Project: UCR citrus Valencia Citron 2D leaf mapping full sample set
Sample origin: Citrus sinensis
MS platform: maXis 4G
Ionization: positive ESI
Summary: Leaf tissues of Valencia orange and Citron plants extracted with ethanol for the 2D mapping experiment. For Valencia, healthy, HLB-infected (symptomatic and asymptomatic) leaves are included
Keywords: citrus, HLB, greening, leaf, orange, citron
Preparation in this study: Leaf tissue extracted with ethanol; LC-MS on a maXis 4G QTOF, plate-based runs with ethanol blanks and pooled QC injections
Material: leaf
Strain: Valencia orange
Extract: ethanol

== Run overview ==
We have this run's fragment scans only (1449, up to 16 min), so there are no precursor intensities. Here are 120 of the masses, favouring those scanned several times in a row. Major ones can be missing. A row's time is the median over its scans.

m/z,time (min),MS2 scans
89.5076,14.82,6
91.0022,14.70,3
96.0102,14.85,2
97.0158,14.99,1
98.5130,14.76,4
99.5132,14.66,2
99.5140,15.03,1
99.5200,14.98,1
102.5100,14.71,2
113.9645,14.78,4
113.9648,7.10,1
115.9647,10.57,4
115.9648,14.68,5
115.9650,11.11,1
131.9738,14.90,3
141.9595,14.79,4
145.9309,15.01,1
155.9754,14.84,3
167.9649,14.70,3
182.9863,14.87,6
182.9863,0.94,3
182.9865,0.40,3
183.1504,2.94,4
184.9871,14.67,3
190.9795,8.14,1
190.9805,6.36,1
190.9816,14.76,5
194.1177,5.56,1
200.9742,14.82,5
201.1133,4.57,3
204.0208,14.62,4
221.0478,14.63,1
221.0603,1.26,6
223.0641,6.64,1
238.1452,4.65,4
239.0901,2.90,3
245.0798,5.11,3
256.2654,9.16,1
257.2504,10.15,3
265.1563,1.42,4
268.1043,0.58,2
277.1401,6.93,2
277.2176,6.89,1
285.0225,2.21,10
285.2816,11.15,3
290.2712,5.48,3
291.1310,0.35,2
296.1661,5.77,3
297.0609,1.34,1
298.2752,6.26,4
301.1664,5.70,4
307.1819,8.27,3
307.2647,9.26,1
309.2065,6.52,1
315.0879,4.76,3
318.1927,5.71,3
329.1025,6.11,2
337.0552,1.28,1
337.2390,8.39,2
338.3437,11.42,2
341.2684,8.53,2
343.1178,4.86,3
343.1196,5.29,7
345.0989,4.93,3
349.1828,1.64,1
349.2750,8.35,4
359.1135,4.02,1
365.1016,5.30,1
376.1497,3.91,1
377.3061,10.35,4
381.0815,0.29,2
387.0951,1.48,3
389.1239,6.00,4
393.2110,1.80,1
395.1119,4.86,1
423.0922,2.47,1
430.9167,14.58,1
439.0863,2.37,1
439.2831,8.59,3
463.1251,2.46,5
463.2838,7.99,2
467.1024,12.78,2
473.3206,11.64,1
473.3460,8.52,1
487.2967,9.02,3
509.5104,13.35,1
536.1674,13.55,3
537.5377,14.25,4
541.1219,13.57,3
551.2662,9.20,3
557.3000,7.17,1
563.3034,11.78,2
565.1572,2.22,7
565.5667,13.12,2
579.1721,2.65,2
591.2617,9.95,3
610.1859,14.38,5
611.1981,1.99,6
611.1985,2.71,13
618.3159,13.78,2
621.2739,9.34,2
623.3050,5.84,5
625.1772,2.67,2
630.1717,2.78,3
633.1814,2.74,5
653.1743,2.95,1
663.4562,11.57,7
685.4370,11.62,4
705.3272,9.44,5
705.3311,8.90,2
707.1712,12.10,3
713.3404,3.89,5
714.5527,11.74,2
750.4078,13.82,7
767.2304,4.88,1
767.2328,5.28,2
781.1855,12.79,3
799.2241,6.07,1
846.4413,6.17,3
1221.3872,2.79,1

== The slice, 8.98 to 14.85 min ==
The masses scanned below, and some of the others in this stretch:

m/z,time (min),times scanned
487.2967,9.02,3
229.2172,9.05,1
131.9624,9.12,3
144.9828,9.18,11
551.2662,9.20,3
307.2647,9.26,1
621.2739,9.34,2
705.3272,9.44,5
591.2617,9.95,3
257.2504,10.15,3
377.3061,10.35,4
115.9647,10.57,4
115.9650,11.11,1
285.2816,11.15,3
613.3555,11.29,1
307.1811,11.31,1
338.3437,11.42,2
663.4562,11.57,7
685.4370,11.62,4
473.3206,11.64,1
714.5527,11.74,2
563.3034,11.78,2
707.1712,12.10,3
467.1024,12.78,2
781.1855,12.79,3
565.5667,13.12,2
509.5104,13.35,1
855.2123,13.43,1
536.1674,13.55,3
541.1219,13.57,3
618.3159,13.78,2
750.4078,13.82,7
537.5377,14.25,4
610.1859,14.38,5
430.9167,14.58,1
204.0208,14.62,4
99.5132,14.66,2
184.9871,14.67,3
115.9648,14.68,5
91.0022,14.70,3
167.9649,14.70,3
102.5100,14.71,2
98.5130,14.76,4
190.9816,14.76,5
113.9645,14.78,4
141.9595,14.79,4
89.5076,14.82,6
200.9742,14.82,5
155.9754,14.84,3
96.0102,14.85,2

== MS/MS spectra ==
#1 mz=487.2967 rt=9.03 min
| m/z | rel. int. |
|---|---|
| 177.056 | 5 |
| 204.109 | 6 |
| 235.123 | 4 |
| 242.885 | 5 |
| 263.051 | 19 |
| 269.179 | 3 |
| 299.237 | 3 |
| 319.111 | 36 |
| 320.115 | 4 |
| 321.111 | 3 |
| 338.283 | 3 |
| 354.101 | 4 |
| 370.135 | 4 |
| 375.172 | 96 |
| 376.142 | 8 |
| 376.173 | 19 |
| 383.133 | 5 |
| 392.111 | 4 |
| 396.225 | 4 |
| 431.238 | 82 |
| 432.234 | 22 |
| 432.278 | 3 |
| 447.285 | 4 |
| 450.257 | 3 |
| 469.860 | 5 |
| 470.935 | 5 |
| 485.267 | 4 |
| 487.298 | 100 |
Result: Best ion formula, uncertain: C29H44O4P+. This scan alone may not settle the call.

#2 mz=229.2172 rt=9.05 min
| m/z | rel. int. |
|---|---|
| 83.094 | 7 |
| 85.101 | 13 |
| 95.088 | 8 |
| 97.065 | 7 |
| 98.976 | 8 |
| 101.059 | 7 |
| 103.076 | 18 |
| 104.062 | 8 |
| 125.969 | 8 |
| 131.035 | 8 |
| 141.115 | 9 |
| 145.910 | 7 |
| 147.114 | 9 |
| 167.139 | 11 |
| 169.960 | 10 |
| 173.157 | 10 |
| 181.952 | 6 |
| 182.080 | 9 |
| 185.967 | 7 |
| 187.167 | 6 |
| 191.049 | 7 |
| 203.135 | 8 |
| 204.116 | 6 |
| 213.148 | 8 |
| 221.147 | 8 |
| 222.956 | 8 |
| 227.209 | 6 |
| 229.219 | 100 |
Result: Unassigned.

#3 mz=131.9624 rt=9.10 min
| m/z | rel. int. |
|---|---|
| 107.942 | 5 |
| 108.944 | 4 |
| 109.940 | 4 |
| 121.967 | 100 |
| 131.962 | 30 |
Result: Likely inorganic or metal-containing ion. This scan alone may not settle the call. Confidence 0.78.

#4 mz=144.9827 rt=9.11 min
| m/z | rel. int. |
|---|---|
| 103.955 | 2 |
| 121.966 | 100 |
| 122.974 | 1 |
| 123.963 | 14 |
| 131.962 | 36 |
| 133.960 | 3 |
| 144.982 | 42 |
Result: Best ion formula, uncertain: C2H7ClO3P+. This scan alone may not settle the call. Much of the strong signal is not assigned to this ion.

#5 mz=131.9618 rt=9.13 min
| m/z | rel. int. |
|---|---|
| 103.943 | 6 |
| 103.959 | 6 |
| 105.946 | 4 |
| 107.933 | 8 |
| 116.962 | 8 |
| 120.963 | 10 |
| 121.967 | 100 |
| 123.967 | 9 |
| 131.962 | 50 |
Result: Likely inorganic or metal-containing ion. Confidence 0.80.

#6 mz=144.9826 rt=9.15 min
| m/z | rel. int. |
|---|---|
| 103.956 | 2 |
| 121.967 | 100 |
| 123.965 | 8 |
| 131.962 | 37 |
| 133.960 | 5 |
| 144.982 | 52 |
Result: Best ion formula, uncertain: C2H7ClO3P+. This scan alone may not settle the call. Much of the strong signal is not assigned to this ion.

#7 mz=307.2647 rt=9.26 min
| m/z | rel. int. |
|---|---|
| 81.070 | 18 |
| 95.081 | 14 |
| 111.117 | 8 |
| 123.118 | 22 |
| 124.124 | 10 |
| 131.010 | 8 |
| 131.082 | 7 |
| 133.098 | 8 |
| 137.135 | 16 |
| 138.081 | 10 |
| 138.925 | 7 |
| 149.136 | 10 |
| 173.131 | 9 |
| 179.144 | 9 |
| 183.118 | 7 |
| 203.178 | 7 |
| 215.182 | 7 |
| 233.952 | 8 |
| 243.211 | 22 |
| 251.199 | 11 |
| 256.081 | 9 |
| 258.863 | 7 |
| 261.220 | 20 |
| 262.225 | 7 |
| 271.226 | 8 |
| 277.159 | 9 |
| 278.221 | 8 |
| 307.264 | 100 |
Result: Tentatively the lipid FA 18:3 ethyl ester (C20H34O2, [M+H]+).

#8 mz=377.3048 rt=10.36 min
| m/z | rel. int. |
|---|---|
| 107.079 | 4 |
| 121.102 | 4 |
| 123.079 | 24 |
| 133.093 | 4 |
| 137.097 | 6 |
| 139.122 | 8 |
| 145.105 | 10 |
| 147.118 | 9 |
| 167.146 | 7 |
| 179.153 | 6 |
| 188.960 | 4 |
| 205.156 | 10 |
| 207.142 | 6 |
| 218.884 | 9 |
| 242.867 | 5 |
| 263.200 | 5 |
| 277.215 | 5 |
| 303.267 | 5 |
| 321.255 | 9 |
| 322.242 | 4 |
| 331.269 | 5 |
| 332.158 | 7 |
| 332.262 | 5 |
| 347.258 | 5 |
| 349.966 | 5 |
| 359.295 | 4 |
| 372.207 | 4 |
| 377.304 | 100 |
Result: Best ion formula, uncertain: C24H41O3+.

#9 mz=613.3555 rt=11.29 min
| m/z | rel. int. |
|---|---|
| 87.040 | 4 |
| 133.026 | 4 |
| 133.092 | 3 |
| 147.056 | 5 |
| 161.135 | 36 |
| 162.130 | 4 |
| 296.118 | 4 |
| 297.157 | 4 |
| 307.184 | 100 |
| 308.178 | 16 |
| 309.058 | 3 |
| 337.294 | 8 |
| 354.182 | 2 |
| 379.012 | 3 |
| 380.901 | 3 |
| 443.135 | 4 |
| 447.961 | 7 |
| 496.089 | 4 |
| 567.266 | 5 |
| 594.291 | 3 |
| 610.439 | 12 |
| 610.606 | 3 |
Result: Best ion formula, uncertain: C40H45N4O2+. This scan alone may not settle the call. Much of the strong signal is not assigned to this ion.

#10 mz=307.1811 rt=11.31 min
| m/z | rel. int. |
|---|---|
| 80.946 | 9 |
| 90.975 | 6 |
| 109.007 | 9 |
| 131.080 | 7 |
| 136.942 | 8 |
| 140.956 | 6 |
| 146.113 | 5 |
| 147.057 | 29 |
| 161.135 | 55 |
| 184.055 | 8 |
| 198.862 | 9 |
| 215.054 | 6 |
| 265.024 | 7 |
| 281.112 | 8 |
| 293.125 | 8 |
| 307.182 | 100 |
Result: Composition C20H23N2O+; not identified further.

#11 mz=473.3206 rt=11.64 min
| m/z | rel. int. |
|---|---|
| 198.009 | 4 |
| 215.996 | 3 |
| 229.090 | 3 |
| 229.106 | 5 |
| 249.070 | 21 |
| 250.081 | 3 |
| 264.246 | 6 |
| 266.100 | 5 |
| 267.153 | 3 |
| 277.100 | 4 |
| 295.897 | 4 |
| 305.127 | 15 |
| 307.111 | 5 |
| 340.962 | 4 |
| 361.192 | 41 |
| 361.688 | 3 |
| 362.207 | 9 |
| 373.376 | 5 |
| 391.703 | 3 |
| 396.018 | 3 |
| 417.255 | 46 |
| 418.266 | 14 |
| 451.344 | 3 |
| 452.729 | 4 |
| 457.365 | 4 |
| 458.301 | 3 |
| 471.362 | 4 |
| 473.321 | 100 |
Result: Ion C29H46O3P+, likely [M+H]+ of C29H45O3P; structure open. Confidence 0.84. Likely class: Benzene and substituted derivatives. This scan alone may not settle the call.
Chance of each structure for C29H45O3P [M+H]+: CC(C)(C)c1ccc(OP(C)(=O)Oc2ccc(C(C)(C)C)cc2C(C)(C)C)c(C(C)(C)C)c1 20%; bis(2,4-ditert-butylphenyl) methyl phosphite, COP(Oc1ccc(C(C)(C)C)cc1C(C)(C)C)Oc1ccc(C(C)(C)C)cc1C(C)(C)C 11%; Cc1cc(C(C)(C)C)c(OP(O)Oc2ccc(C(C)(C)C)cc2C(C)(C)C)c(C(C)(C)C)c1 9%; other 60%
Fragment ions: 277.100 = C15H18O3P+; 305.127 = C17H22O3P+; 361.192 = C21H30O3P+; 417.255 = C25H38O3P+ (C4H8 lost); 473.321 = C29H46O3P+ precursor

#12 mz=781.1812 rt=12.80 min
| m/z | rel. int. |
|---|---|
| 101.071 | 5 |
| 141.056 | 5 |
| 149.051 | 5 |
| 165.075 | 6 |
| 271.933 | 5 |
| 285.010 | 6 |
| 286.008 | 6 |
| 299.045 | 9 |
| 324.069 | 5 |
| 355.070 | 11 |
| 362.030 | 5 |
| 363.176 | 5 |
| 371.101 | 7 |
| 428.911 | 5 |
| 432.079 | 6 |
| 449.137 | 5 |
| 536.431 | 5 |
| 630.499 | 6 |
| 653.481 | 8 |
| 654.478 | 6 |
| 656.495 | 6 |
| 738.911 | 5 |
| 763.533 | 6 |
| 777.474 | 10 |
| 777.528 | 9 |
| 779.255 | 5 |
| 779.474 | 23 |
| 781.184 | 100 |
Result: No annotation.

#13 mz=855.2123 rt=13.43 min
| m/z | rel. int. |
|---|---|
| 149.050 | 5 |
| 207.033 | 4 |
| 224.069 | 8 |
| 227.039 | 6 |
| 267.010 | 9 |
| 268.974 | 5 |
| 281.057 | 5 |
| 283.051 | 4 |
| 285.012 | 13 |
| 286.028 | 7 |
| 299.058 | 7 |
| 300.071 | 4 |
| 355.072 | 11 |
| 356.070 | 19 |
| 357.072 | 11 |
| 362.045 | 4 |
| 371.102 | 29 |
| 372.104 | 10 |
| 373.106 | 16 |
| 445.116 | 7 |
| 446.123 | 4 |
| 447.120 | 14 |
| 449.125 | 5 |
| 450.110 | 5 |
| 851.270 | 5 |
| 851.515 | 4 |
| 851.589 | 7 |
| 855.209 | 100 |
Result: Best ion formula, uncertain: C42H40NaO18+. This scan alone may not settle the call. Confidence 0.78.
Fragment ions: 227.039 = C6H11O9+; 267.010 = C9H8NaO8+; 371.102 = C25H16NaO2+; 855.209 = C42H40NaO18+ precursor

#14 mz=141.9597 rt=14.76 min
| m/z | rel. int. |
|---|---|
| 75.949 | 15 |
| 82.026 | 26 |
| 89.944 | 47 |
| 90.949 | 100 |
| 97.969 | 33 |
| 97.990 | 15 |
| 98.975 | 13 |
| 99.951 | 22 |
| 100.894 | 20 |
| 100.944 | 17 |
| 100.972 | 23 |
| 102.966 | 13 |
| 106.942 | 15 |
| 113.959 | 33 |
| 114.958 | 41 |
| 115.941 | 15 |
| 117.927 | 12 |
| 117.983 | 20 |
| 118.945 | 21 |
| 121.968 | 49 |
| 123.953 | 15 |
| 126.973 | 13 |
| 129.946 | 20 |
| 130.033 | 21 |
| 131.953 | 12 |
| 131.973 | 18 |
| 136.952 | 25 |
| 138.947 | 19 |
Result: Likely inorganic or metal-containing ion. This scan alone may not settle the call. Confidence 0.68.

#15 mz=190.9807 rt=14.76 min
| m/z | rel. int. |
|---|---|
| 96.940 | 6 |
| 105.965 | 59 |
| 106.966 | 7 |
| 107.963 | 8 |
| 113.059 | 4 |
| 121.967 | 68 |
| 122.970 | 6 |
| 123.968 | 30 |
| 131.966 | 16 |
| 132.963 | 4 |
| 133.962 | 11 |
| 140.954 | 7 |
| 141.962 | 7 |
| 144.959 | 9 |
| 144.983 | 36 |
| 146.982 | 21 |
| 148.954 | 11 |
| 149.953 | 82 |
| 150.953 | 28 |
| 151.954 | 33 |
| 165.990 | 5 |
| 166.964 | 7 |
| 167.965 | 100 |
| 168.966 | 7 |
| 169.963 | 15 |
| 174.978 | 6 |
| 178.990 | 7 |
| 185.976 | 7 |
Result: Likely inorganic or metal-containing ion. Confidence 0.80.

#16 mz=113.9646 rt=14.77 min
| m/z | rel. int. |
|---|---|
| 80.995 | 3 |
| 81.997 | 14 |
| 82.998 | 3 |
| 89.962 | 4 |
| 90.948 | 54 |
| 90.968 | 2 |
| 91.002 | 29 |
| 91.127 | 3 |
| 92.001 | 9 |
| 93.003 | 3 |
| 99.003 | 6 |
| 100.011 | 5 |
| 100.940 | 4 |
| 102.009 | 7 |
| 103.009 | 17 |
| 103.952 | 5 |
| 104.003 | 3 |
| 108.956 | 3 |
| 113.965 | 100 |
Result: Likely inorganic or metal-containing ion. This scan alone may not settle the call. Confidence 0.75.

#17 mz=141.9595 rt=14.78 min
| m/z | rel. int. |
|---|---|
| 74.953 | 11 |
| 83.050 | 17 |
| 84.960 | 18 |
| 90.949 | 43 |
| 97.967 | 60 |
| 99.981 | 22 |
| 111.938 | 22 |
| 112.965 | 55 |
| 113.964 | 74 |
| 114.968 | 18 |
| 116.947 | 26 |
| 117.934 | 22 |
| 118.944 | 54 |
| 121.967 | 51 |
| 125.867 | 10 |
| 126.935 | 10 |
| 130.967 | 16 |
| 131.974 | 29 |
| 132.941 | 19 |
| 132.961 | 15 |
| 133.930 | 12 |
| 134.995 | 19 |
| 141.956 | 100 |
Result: Likely inorganic or metal-containing ion. This scan alone may not settle the call. Confidence 0.71.

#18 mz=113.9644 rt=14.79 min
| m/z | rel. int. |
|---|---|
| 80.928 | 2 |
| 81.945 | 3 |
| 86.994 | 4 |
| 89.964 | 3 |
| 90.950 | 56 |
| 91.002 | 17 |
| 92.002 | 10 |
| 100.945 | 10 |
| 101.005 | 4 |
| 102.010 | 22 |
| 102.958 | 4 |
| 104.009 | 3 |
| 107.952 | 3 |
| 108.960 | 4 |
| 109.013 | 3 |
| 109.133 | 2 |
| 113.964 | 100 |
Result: Likely inorganic or metal-containing ion. This scan alone may not settle the call. Confidence 0.77.

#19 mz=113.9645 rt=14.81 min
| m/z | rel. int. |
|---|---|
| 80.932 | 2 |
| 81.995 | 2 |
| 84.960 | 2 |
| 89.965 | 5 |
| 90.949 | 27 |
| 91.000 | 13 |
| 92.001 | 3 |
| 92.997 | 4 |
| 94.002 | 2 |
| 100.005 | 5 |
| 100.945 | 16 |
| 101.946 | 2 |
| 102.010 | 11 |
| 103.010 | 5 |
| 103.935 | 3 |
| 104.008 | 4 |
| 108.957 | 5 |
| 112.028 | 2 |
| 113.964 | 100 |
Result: Likely inorganic or metal-containing ion. This scan alone may not settle the call. Confidence 0.78.

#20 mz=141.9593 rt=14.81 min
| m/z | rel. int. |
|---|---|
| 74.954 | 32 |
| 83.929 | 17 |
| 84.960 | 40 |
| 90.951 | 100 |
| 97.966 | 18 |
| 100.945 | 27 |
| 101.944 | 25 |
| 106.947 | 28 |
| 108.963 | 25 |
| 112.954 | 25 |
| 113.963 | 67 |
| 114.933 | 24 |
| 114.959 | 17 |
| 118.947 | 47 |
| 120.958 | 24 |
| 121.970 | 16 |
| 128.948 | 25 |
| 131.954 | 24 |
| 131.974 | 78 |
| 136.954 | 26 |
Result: Likely inorganic or metal-containing ion. This scan alone may not settle the call. Confidence 0.74.

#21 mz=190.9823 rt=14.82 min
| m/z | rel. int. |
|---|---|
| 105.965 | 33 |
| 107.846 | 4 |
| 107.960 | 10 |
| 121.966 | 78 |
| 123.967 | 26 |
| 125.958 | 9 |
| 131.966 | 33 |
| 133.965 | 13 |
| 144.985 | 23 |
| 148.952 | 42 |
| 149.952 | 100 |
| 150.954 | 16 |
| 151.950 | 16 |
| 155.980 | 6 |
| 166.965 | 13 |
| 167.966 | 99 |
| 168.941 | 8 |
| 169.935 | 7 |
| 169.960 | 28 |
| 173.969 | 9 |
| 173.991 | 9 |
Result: Likely inorganic or metal-containing ion. Confidence 0.80.

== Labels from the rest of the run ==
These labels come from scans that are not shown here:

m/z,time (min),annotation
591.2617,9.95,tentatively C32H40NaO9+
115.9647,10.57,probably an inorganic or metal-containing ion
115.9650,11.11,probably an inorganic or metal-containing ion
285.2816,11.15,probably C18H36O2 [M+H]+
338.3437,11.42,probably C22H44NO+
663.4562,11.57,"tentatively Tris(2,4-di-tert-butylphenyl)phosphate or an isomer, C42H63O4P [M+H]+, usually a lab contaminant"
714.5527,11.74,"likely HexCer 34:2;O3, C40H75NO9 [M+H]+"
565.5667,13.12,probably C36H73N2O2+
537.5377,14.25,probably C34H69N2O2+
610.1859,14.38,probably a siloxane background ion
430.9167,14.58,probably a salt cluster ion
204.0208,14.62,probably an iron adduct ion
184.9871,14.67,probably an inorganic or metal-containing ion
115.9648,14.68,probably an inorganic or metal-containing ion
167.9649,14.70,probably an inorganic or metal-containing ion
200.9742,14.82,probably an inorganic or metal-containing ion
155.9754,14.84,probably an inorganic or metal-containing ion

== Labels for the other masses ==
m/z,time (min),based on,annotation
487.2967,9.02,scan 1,tentatively C29H44O4P+
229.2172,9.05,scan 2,unassigned
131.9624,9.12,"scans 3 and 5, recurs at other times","probably an inorganic or metal-containing ion (perhaps background, or a peak's tail)"
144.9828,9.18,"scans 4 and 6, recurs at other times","tentatively C2H7ClO3P+ (the spectrum may be mixed) (perhaps background, or a peak's tail)"
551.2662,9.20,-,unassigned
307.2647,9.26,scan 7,"tentatively FA 18:3 ethyl ester, C20H34O2 [M+H]+"
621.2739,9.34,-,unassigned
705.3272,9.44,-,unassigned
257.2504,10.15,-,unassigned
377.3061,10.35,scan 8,tentatively C24H41O3+
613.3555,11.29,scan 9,tentatively C40H45N4O2+ (the spectrum may be mixed)
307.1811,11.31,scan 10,probably C20H23N2O+
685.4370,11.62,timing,"probably [M+Na]+ of the molecule that gives 663.4562 (tentatively Tris(2,4-di-tert-butylphenyl)phosphate or an isomer), usually a lab contaminant"
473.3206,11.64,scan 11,probably C29H45O3P [M+H]+
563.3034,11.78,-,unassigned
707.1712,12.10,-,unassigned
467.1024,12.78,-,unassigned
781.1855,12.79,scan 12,unassigned
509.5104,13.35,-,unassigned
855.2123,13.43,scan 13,tentatively C42H40NaO18+
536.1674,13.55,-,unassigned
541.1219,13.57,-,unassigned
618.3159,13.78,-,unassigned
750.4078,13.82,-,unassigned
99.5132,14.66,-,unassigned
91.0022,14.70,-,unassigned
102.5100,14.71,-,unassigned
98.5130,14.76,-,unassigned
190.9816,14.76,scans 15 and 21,probably an inorganic or metal-containing ion
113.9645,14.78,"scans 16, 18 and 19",probably an inorganic or metal-containing ion
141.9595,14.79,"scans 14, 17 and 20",probably an inorganic or metal-containing ion
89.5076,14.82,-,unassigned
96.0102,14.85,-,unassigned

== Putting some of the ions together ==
- At 11.57 min, 2 masses probably come from one molecule, tentatively Tris(2,4-di-tert-butylphenyl)phosphate or an isomer (C42H63O4P), usually a lab contaminant: 663.4562 [M+H]+ and 685.4370 [M+Na]+.